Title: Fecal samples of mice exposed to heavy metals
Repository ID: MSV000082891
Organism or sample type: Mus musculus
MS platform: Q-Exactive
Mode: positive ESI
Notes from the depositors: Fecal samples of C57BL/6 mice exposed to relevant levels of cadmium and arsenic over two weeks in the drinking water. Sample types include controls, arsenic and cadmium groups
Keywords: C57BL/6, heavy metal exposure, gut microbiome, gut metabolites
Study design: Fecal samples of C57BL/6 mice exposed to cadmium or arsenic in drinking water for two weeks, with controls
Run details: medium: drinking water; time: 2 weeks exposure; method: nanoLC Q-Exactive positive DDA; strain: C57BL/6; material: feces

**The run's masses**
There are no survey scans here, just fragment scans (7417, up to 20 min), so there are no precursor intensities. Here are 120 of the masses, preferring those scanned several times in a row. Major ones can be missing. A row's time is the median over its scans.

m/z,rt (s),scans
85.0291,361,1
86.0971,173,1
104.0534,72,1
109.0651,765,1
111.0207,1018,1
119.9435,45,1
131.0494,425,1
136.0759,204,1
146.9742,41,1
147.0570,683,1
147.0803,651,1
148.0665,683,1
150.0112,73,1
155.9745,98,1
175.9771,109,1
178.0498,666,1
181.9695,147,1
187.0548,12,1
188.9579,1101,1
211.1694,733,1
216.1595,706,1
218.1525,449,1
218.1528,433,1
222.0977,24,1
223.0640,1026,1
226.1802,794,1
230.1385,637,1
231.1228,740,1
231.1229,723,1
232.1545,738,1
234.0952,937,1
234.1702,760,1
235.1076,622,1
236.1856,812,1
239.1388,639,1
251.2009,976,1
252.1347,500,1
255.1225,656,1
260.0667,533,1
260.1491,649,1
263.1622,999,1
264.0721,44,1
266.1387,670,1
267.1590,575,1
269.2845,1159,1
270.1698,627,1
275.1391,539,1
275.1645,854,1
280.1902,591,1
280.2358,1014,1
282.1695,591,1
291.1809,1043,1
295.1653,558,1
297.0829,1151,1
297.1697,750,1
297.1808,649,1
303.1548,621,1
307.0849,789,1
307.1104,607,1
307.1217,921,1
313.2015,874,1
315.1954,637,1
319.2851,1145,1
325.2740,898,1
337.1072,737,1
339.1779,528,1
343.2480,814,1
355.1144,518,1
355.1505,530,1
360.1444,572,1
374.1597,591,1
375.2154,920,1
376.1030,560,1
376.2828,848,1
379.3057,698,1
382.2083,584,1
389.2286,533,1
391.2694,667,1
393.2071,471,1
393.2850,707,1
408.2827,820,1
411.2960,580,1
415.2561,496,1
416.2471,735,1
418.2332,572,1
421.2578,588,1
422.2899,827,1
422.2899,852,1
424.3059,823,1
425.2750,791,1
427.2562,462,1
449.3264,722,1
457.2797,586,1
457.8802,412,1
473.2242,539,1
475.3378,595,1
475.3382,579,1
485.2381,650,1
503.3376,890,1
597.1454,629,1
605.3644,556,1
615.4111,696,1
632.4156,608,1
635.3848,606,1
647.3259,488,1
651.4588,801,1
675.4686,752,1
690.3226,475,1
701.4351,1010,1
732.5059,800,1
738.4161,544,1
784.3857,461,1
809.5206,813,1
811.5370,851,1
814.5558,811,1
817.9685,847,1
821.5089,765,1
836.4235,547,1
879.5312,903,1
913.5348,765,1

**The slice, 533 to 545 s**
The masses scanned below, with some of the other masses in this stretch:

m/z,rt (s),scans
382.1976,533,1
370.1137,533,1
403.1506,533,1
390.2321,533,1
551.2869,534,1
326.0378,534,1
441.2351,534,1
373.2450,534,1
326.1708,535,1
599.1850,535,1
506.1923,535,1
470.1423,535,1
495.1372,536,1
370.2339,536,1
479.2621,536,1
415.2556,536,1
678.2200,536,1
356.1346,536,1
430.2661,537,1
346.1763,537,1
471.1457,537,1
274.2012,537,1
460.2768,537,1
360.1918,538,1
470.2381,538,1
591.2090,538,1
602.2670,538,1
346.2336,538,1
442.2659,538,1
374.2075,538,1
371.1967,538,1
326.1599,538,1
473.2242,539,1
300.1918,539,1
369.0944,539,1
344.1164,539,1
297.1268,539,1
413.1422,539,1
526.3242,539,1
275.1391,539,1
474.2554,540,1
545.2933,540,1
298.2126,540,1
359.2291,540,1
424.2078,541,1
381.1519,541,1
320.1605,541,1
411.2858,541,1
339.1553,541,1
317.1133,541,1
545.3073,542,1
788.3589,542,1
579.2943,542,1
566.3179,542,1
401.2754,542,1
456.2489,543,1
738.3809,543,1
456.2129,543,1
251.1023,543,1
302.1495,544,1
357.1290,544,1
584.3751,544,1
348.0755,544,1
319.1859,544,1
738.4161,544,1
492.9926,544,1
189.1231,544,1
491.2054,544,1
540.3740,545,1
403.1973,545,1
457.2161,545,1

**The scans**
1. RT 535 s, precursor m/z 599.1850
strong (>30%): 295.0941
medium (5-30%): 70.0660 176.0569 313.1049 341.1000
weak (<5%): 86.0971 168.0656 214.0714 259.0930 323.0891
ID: Fragments: 259.0930 C10H15N2O6+, 214.0714 C9H12NO5+, 70.0660 C4H8N+. Ion formula probably C25H27N8O10+. Estimated probability 0.62. Likely class: Carboxylic acids and derivatives.

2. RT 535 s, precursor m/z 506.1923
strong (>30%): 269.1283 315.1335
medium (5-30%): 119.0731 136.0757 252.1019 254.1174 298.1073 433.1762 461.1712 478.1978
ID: Likely formula C27H27N3O7 ([M+H]+, ion C27H28N3O7+). Estimated probability 0.98. Likely class: Carboxylic acids and derivatives.
Ranked candidates for C27H27N3O7 [M+H]+: NC1Cc2ccc(O)c(c2)Oc2ccc(cc2)CC(C(=O)O)NC(=O)C(Cc2ccc(O)cc2)NC1=O (in silico): 0.14; NC1Cc2ccc(cc2)Oc2cc(ccc2O)CC(C(=O)O)N=C(O)C(Cc2ccc(O)cc2)N=C1O (in silico): 0.03; none of these: 0.83

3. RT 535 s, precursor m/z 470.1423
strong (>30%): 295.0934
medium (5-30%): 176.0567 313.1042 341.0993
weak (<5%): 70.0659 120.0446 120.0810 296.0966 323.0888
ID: Likely formula C20H19N7O7 ([M+H]+, ion C20H20N7O7+). Estimated probability 0.97. Likely class: Carboxylic acids and derivatives.
Ranked candidates for C20H19N7O7 [M+H]+: N=c1nc(O)c2nc(CN(C=O)c3ccc(C(=O)NC(CCC(=O)O)C(=O)O)cc3)cnc2[nH]1: 0.45; none of these: 0.55

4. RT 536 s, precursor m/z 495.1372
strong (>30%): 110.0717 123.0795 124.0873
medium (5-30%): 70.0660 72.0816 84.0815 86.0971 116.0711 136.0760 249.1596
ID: Small ions: 116.0711 C5H10NO2+, 86.0971 C5H12N+, 84.0815 C5H10N+, 72.0816 C4H10N+, 70.0660 C4H8N+. Formula candidates: C20H23N4O11+, score 0.12.

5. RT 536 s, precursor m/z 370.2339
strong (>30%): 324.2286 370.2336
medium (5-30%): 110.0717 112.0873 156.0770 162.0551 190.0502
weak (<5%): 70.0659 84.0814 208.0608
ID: Losses from the precursor: CH2O2 to 324.2286. Ion formula probably C18H32N3O5+. A better scan would help confirm this. Estimated probability 0.71.

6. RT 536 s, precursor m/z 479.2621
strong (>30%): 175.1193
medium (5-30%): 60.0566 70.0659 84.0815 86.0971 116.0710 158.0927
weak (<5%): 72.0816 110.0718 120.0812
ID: Small ions: 158.0927 C6H12N3O2+, 116.0710 C5H10NO2+, 86.0971 C5H12N+, 84.0815 C5H10N+, 70.0659 C4H8N+. Often a marker: 70.0659 (proline immonium); isomers are possible.

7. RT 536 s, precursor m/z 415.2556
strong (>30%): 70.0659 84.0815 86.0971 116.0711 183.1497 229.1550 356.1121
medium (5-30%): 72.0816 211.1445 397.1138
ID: Assigned product ions: 229.1550 C11H21N2O3+, 183.1497 C10H19N2O+, 116.0711 C5H10NO2+, 86.0971 C5H12N+, 84.0815 C5H10N+, 70.0659 C4H8N+. Likely formula C19H34N4O6 ([M+H]+, ion C19H35N4O6+). Estimated probability 0.77.
Ranked candidates for C19H34N4O6 [M+H]+: CCC(C)C(NC(=O)C1CCCN1C(=O)C(NC(=O)C(N)CO)C(C)C)C(=O)O: 0.21; none of these: 0.79

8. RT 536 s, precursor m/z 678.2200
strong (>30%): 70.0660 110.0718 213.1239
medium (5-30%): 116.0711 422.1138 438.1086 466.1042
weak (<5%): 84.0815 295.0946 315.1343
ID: Small ions: 116.0711 C5H10NO2+, 70.0660 C4H8N+. Often a marker: 70.0660 (proline immonium); isomers are possible.

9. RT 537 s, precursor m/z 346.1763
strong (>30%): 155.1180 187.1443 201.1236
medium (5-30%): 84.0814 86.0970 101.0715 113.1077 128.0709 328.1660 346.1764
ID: Losses from the precursor: H2O to 328.1660. Likely formula C18H23N3O4 ([M+H]+, ion C18H24N3O4+). Estimated probability 0.86.
Ranked candidates for C18H23N3O4 [M+H]+: CC(=O)NC(CCCCNCC(=O)c1c[nH]c2ccccc12)C(=O)O (in silico): 0.13; none of these: 0.87

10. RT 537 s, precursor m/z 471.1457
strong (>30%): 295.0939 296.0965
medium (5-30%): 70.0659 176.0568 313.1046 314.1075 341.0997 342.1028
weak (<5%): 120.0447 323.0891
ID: Likely formula C20H19N7O7 ([M+H]+, ion C20H20N7O7+). Estimated probability 0.87. Likely class: Carboxylic acids and derivatives. The selected precursor is its M+1 isotope peak.

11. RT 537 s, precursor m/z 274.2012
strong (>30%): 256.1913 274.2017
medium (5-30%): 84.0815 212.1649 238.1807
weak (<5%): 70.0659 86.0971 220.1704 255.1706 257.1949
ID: Likely formula C14H27NO4 ([M+H]+, ion C14H28NO4+). Estimated probability 0.95.

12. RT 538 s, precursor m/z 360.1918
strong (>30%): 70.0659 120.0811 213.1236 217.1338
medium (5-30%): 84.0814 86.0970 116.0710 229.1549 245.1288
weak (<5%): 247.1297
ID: Tentatively Phe-Pro-Pro, NC(Cc1ccccc1)C(=O)N1CCCC1C(=O)N1CCCC1C(=O)O or a related isomer (C19H25N3O4, [M+H]+). Estimated probability 0.67. Likely class: Polypeptides. A better scan would help confirm this.

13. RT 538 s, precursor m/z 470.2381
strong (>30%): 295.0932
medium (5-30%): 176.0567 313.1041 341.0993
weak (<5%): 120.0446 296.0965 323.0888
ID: Ion formula probably C22H33N5NaO5+. This ion alone may not settle the call. Estimated probability 0.82.

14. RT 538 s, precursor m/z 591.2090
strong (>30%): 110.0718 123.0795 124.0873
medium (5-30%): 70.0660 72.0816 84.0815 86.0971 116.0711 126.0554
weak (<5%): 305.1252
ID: Small ions: 116.0711 C5H10NO2+, 86.0971 C5H12N+, 84.0815 C5H10N+, 72.0816 C4H10N+, 70.0660 C4H8N+. Often a marker: 70.0660 (proline immonium); isomers are possible.

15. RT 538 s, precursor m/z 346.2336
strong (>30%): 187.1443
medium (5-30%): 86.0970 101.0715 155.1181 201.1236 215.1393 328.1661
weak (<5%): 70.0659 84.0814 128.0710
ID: Likely formula C16H31N3O5 ([M+H]+, ion C16H32N3O5+). Estimated probability 0.97.

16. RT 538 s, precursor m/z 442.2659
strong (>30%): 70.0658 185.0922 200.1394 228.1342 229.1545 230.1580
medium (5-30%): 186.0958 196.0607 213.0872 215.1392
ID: Likely formula C20H35N5O6 ([M+H]+, ion C20H36N5O6+). Estimated probability 0.96.

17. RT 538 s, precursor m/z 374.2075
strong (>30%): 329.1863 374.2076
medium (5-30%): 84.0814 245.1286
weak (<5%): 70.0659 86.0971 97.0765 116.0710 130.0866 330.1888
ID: Losses from the precursor: CH3NO to 329.1863. Assigned ions: 329.1863 C19H25N2O3+, 245.1286 C14H17N2O2+, 130.0866 C6H12NO2+, 84.0814 C5H10N+. Ion formula probably C20H28N3O4+. Estimated probability 0.57.

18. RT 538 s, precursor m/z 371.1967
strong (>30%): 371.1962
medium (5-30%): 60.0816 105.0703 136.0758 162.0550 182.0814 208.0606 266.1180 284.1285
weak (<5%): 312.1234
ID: Likely formula C21H27N2O4 ([M]+, ion C21H27N2O4+). Estimated probability 0.83.
Ranked candidates for C21H27N2O4 [M]+: C[N+](C)(C)C(Cc1ccccc1)C(=O)NC(Cc1ccc(O)cc1)C(=O)O (in silico): 0.21; none of these: 0.79

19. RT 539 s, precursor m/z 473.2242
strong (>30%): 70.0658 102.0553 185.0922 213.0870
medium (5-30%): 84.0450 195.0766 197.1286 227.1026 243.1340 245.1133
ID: Likely formula C20H32N4O9 ([M+H]+, ion C20H33N4O9+). Estimated probability 1.00.

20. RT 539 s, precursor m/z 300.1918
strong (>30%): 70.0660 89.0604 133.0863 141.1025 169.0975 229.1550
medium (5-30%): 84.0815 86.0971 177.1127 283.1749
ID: Likely formula C14H25N3O4 ([M+H]+, ion C14H26N3O4+). Estimated probability 0.95.
Ranked candidates for C14H25N3O4 [M+H]+: Ala-Pro-Ile, CCC(C)C(NC(=O)C1CCCN1C(=O)C(C)N)C(=O)O: 0.16; Ala-Pro-Leu, CC(C)CC(NC(=O)C1CCCN1C(=O)C(C)N)C(=O)O: 0.04; none of these: 0.80

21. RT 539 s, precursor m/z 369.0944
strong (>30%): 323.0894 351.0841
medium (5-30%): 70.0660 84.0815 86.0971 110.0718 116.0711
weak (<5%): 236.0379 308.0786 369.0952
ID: Losses from the precursor: H2O to 351.0841, CH2O2 to 323.0894. Small ions: 116.0711 C5H10NO2+, 86.0971 C5H12N+, 84.0815 C5H10N+, 70.0660 C4H8N+.

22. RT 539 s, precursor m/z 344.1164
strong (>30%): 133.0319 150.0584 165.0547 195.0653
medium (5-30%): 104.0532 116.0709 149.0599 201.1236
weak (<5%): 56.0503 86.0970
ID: Small ions: 116.0709 C5H10NO2+. Formula candidates: C15H22NO6S+, score 0.66. The first would be C15H21NO6S as [M+H]+.

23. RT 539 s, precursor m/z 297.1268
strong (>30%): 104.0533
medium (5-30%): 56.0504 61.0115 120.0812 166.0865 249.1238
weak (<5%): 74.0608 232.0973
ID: Fragments: 166.0865 C9H12NO2+, 104.0533 C4H10NS+, 56.0504 C3H6N+. [M+H]+ of H-Met-Phe-OH (C14H20N2O3S); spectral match. CSCCC(N)C(=O)NC(Cc1ccccc1)C(=O)O. Class: Organic acids and derivatives > Carboxylic acids and derivatives.

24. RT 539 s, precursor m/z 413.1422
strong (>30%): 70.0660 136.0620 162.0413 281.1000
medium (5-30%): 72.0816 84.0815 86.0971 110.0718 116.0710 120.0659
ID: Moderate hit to N6-Threonylcarbamoyladenosine, CC(O)C(NC(=O)Nc1ncnc2c1ncn2C1OC(CO)C(O)C1O)C(=O)O; C15H20N6O8 as [M+H]+. The formula is firmer than the structure.

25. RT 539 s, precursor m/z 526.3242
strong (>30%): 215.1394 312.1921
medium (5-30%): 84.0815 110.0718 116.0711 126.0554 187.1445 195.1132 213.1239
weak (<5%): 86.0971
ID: Assigned product ions: 312.1921 C15H26N3O4+, 215.1394 C10H19N2O3+, 213.1239 C10H17N2O3+, 187.1445 C9H19N2O2+, 116.0711 C5H10NO2+, 110.0718 C5H8N3+. Likely formula C25H43N5O7 ([M+H]+, ion C25H44N5O7+). Estimated probability 0.92. Likely class: Polypeptides.

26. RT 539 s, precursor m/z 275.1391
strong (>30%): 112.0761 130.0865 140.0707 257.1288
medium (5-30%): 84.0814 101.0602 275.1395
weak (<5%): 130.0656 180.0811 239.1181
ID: Fragments: 140.0707 C7H10NO2+, 112.0761 C6H10NO+. Likely formula C15H18N2O3 ([M+H]+, ion C15H19N2O3+). Estimated probability 0.96.
Ranked candidates for C15H18N2O3 [M+H]+: O=C(O)CCCCNCC(=O)c1c[nH]c2ccccc12 (in silico): 0.10; none of these: 0.90

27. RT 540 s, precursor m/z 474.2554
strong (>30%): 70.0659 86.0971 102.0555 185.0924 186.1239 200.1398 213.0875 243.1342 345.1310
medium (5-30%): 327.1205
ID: Likely formula C20H35N5O8 ([M+H]+, ion C20H36N5O8+). A better scan would help confirm this. Estimated probability 0.81.

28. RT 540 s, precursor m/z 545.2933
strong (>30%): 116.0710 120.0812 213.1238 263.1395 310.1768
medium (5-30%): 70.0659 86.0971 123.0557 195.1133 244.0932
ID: Likely formula C23H40N6O9 ([M+H]+, ion C23H41N6O9+). A better scan would help confirm this. Estimated probability 0.89.

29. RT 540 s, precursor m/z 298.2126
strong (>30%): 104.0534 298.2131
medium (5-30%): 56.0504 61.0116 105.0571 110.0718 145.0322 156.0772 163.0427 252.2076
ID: Losses from the precursor: CH2O2 to 252.2076. Ion formula C15H28N3O3+; adduct and structure open. Estimated probability 0.95. Likely class: Carboxylic acids and derivatives.

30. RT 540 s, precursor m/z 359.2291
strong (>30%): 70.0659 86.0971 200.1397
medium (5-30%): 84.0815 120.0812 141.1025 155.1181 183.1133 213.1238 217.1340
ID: Tentatively Asn-Leu-Ile, CCC(C)C(NC(=O)C(CC(C)C)NC(=O)C(N)CC(N)=O)C(=O)O or a related isomer (C16H30N4O5, [M+H]+). Estimated probability 0.52. Likely class: Polypeptides.

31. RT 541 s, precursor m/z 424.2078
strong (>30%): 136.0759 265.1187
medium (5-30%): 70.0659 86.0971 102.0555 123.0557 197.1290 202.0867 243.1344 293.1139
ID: Tentatively Tyr-Leu-Glu, CC(C)CC(NC(=O)C(N)Cc1ccc(O)cc1)C(=O)NC(CCC(=O)O)C(=O)O or a related isomer (C20H29N3O7, [M+H]+). Estimated probability 0.51.

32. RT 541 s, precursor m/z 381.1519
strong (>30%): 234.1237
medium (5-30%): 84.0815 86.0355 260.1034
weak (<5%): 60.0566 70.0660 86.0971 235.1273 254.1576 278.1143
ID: Small ions: 84.0815 C5H10N+.

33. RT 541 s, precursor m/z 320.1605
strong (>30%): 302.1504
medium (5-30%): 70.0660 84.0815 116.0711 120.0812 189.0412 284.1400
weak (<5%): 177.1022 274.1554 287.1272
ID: Likely formula C16H21N3O4 ([M+H]+, ion C16H22N3O4+). Estimated probability 0.89.
Ranked candidates for C16H21N3O4 [M+H]+: Gly-Phe-Pro, NCC(=O)NC(Cc1ccccc1)C(=O)N1CCCC1C(=O)O: 0.35; Phe-Gly-Pro, NC(Cc1ccccc1)C(=O)NCC(=O)N1CCCC1C(=O)O: 0.08; none of these: 0.57

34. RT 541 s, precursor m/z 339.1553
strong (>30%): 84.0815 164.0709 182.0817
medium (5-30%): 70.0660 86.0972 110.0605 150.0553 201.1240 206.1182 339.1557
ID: Ion formula probably C16H23N2O6+. This ion alone may not settle the call. Estimated probability 0.66.

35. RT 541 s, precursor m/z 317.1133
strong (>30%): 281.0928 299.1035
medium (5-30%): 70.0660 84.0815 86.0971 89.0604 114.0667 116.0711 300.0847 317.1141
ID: Likely formula C16H16N2O5 ([M+H]+, ion C16H17N2O5+). Estimated probability 0.79.

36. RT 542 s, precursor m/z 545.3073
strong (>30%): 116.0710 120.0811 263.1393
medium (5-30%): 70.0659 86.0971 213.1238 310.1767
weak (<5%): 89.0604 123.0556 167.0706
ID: Small ions: 120.0811 C8H10N+, 116.0710 C5H10NO2+, 86.0971 C5H12N+, 70.0659 C4H8N+. Often a marker: 120.0811 (phenylalanine immonium); isomers are possible.

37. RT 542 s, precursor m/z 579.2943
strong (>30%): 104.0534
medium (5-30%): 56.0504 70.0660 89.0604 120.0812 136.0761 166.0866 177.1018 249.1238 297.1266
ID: Small ions: 120.0812 C8H10N+, 89.0604 C4H9O2+, 70.0660 C4H8N+, 56.0504 C3H6N+.

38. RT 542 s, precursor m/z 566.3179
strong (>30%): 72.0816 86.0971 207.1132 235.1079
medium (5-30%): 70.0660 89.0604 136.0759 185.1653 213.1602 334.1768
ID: Assigned ions: 235.1079 C12H15N2O3+, 207.1132 C11H15N2O2+, 185.1653 C10H21N2O+, 136.0759 C8H10NO+, 86.0971 C5H12N+, 72.0816 C4H10N+. Likely formula C27H43N5O8 ([M+H]+, ion C27H44N5O8+). Estimated probability 0.99.
Ranked candidates for C27H43N5O8 [M+H]+: CCC(C)C(NC(=O)C(NC(=O)C(Cc1ccc(O)cc1)NC(=O)C(C)N)C(C)C)C(=O)NC(C(=O)O)C(C)O (in silico): 0.13; none of these: 0.87

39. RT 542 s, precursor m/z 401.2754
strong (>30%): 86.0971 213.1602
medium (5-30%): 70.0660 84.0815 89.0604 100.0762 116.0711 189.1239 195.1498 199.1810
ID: Likely formula C19H36N4O5 ([M+H]+, ion C19H37N4O5+). Estimated probability 0.97.

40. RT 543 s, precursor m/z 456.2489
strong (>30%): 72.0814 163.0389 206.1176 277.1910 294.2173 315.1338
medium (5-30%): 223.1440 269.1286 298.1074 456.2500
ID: Ion formula probably C25H34N3O5+. Estimated probability 0.52.
Ranked candidates for C25H33N3O5 [M+H]+: NCCCCN(CCCNC(=O)CCc1ccc(O)cc1)C(=O)C=Cc1ccc(O)c(O)c1 (in silico): 0.08; O=C(C=Cc1ccc(O)c(O)c1)NCCCCNCCCNC(=O)CCc1ccc(O)cc1 (in silico): 0.03; none of these: 0.89

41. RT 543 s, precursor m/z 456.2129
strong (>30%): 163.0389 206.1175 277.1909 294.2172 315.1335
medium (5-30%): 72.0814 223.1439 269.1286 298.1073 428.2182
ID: Losses from the precursor: CO to 428.2182. Ion formula C24H30N3O6+; adduct and structure open. Estimated probability 0.96. Likely class: Carboxylic acids and derivatives.

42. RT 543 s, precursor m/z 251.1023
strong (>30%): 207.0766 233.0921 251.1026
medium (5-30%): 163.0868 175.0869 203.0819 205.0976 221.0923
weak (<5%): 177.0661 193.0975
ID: Assigned product ions: 233.0921 C12H13N2O3+, 207.0766 C10H11N2O3+. Ion formula C12H15N2O4+; adduct and structure open. Estimated probability 0.99.

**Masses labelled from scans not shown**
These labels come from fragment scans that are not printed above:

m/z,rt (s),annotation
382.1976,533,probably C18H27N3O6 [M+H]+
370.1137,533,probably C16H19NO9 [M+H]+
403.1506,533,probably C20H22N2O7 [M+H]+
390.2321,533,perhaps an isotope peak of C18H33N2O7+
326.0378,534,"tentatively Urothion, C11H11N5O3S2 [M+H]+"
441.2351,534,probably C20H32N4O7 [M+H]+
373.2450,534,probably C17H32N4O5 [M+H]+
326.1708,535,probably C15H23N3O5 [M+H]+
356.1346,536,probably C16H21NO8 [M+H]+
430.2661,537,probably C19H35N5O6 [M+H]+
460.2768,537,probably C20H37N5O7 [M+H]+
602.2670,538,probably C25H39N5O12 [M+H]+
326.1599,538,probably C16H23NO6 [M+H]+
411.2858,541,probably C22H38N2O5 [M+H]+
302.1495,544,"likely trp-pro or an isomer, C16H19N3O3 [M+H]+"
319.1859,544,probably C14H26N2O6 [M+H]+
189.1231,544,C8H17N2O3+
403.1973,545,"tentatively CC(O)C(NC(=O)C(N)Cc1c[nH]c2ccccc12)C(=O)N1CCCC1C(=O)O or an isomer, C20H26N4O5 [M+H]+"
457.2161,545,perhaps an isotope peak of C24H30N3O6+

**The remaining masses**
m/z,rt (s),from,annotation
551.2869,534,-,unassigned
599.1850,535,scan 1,tentatively C25H27N8O10+
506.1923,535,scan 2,probably C27H27N3O7 [M+H]+
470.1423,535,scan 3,probably C20H19N7O7 [M+H]+
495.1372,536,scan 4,unassigned
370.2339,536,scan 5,tentatively C18H32N3O5+
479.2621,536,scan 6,unassigned
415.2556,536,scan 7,probably C19H34N4O6 [M+H]+
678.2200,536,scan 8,unassigned
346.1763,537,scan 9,probably C18H23N3O4 [M+H]+
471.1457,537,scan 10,perhaps an isotope peak of C20H20N7O7+
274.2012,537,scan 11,probably C14H27NO4 [M+H]+
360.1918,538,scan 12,"tentatively Phe-Pro-Pro or an isomer, C19H25N3O4 [M+H]+"
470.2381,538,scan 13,tentatively C22H33N5NaO5+
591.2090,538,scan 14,unassigned
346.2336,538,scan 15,probably C16H31N3O5 [M+H]+
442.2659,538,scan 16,probably C20H35N5O6 [M+H]+
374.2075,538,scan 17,tentatively C20H28N3O4+
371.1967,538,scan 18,probably C21H27N2O4 [M]+
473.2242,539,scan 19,probably C20H32N4O9 [M+H]+
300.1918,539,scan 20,probably C14H25N3O4 [M+H]+
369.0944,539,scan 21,unassigned
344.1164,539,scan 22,unassigned
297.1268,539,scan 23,"putatively H-Met-Phe-OH, C14H20N2O3S [M+H]+"
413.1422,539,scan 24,"tentatively N6-Threonylcarbamoyladenosine or an isomer, C15H20N6O8 [M+H]+"
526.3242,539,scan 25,probably C25H43N5O7 [M+H]+
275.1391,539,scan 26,probably C15H18N2O3 [M+H]+
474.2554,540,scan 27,probably C20H35N5O8 [M+H]+
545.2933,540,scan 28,probably C23H40N6O9 [M+H]+
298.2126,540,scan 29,C15H28N3O3+
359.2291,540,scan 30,"tentatively Asn-Leu-Ile or an isomer, C16H30N4O5 [M+H]+"
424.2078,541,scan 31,"tentatively Tyr-Leu-Glu or an isomer, C20H29N3O7 [M+H]+"
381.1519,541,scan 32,unassigned
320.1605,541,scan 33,probably C16H21N3O4 [M+H]+
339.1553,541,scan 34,tentatively C16H23N2O6+
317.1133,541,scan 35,probably C16H16N2O5 [M+H]+
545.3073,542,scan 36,unassigned
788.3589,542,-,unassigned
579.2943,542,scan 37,unassigned
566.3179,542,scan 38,probably C27H43N5O8 [M+H]+
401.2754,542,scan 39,probably C19H36N4O5 [M+H]+
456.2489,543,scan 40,tentatively C25H34N3O5+
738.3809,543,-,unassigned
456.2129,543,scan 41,C24H30N3O6+
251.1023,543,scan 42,C12H15N2O4+
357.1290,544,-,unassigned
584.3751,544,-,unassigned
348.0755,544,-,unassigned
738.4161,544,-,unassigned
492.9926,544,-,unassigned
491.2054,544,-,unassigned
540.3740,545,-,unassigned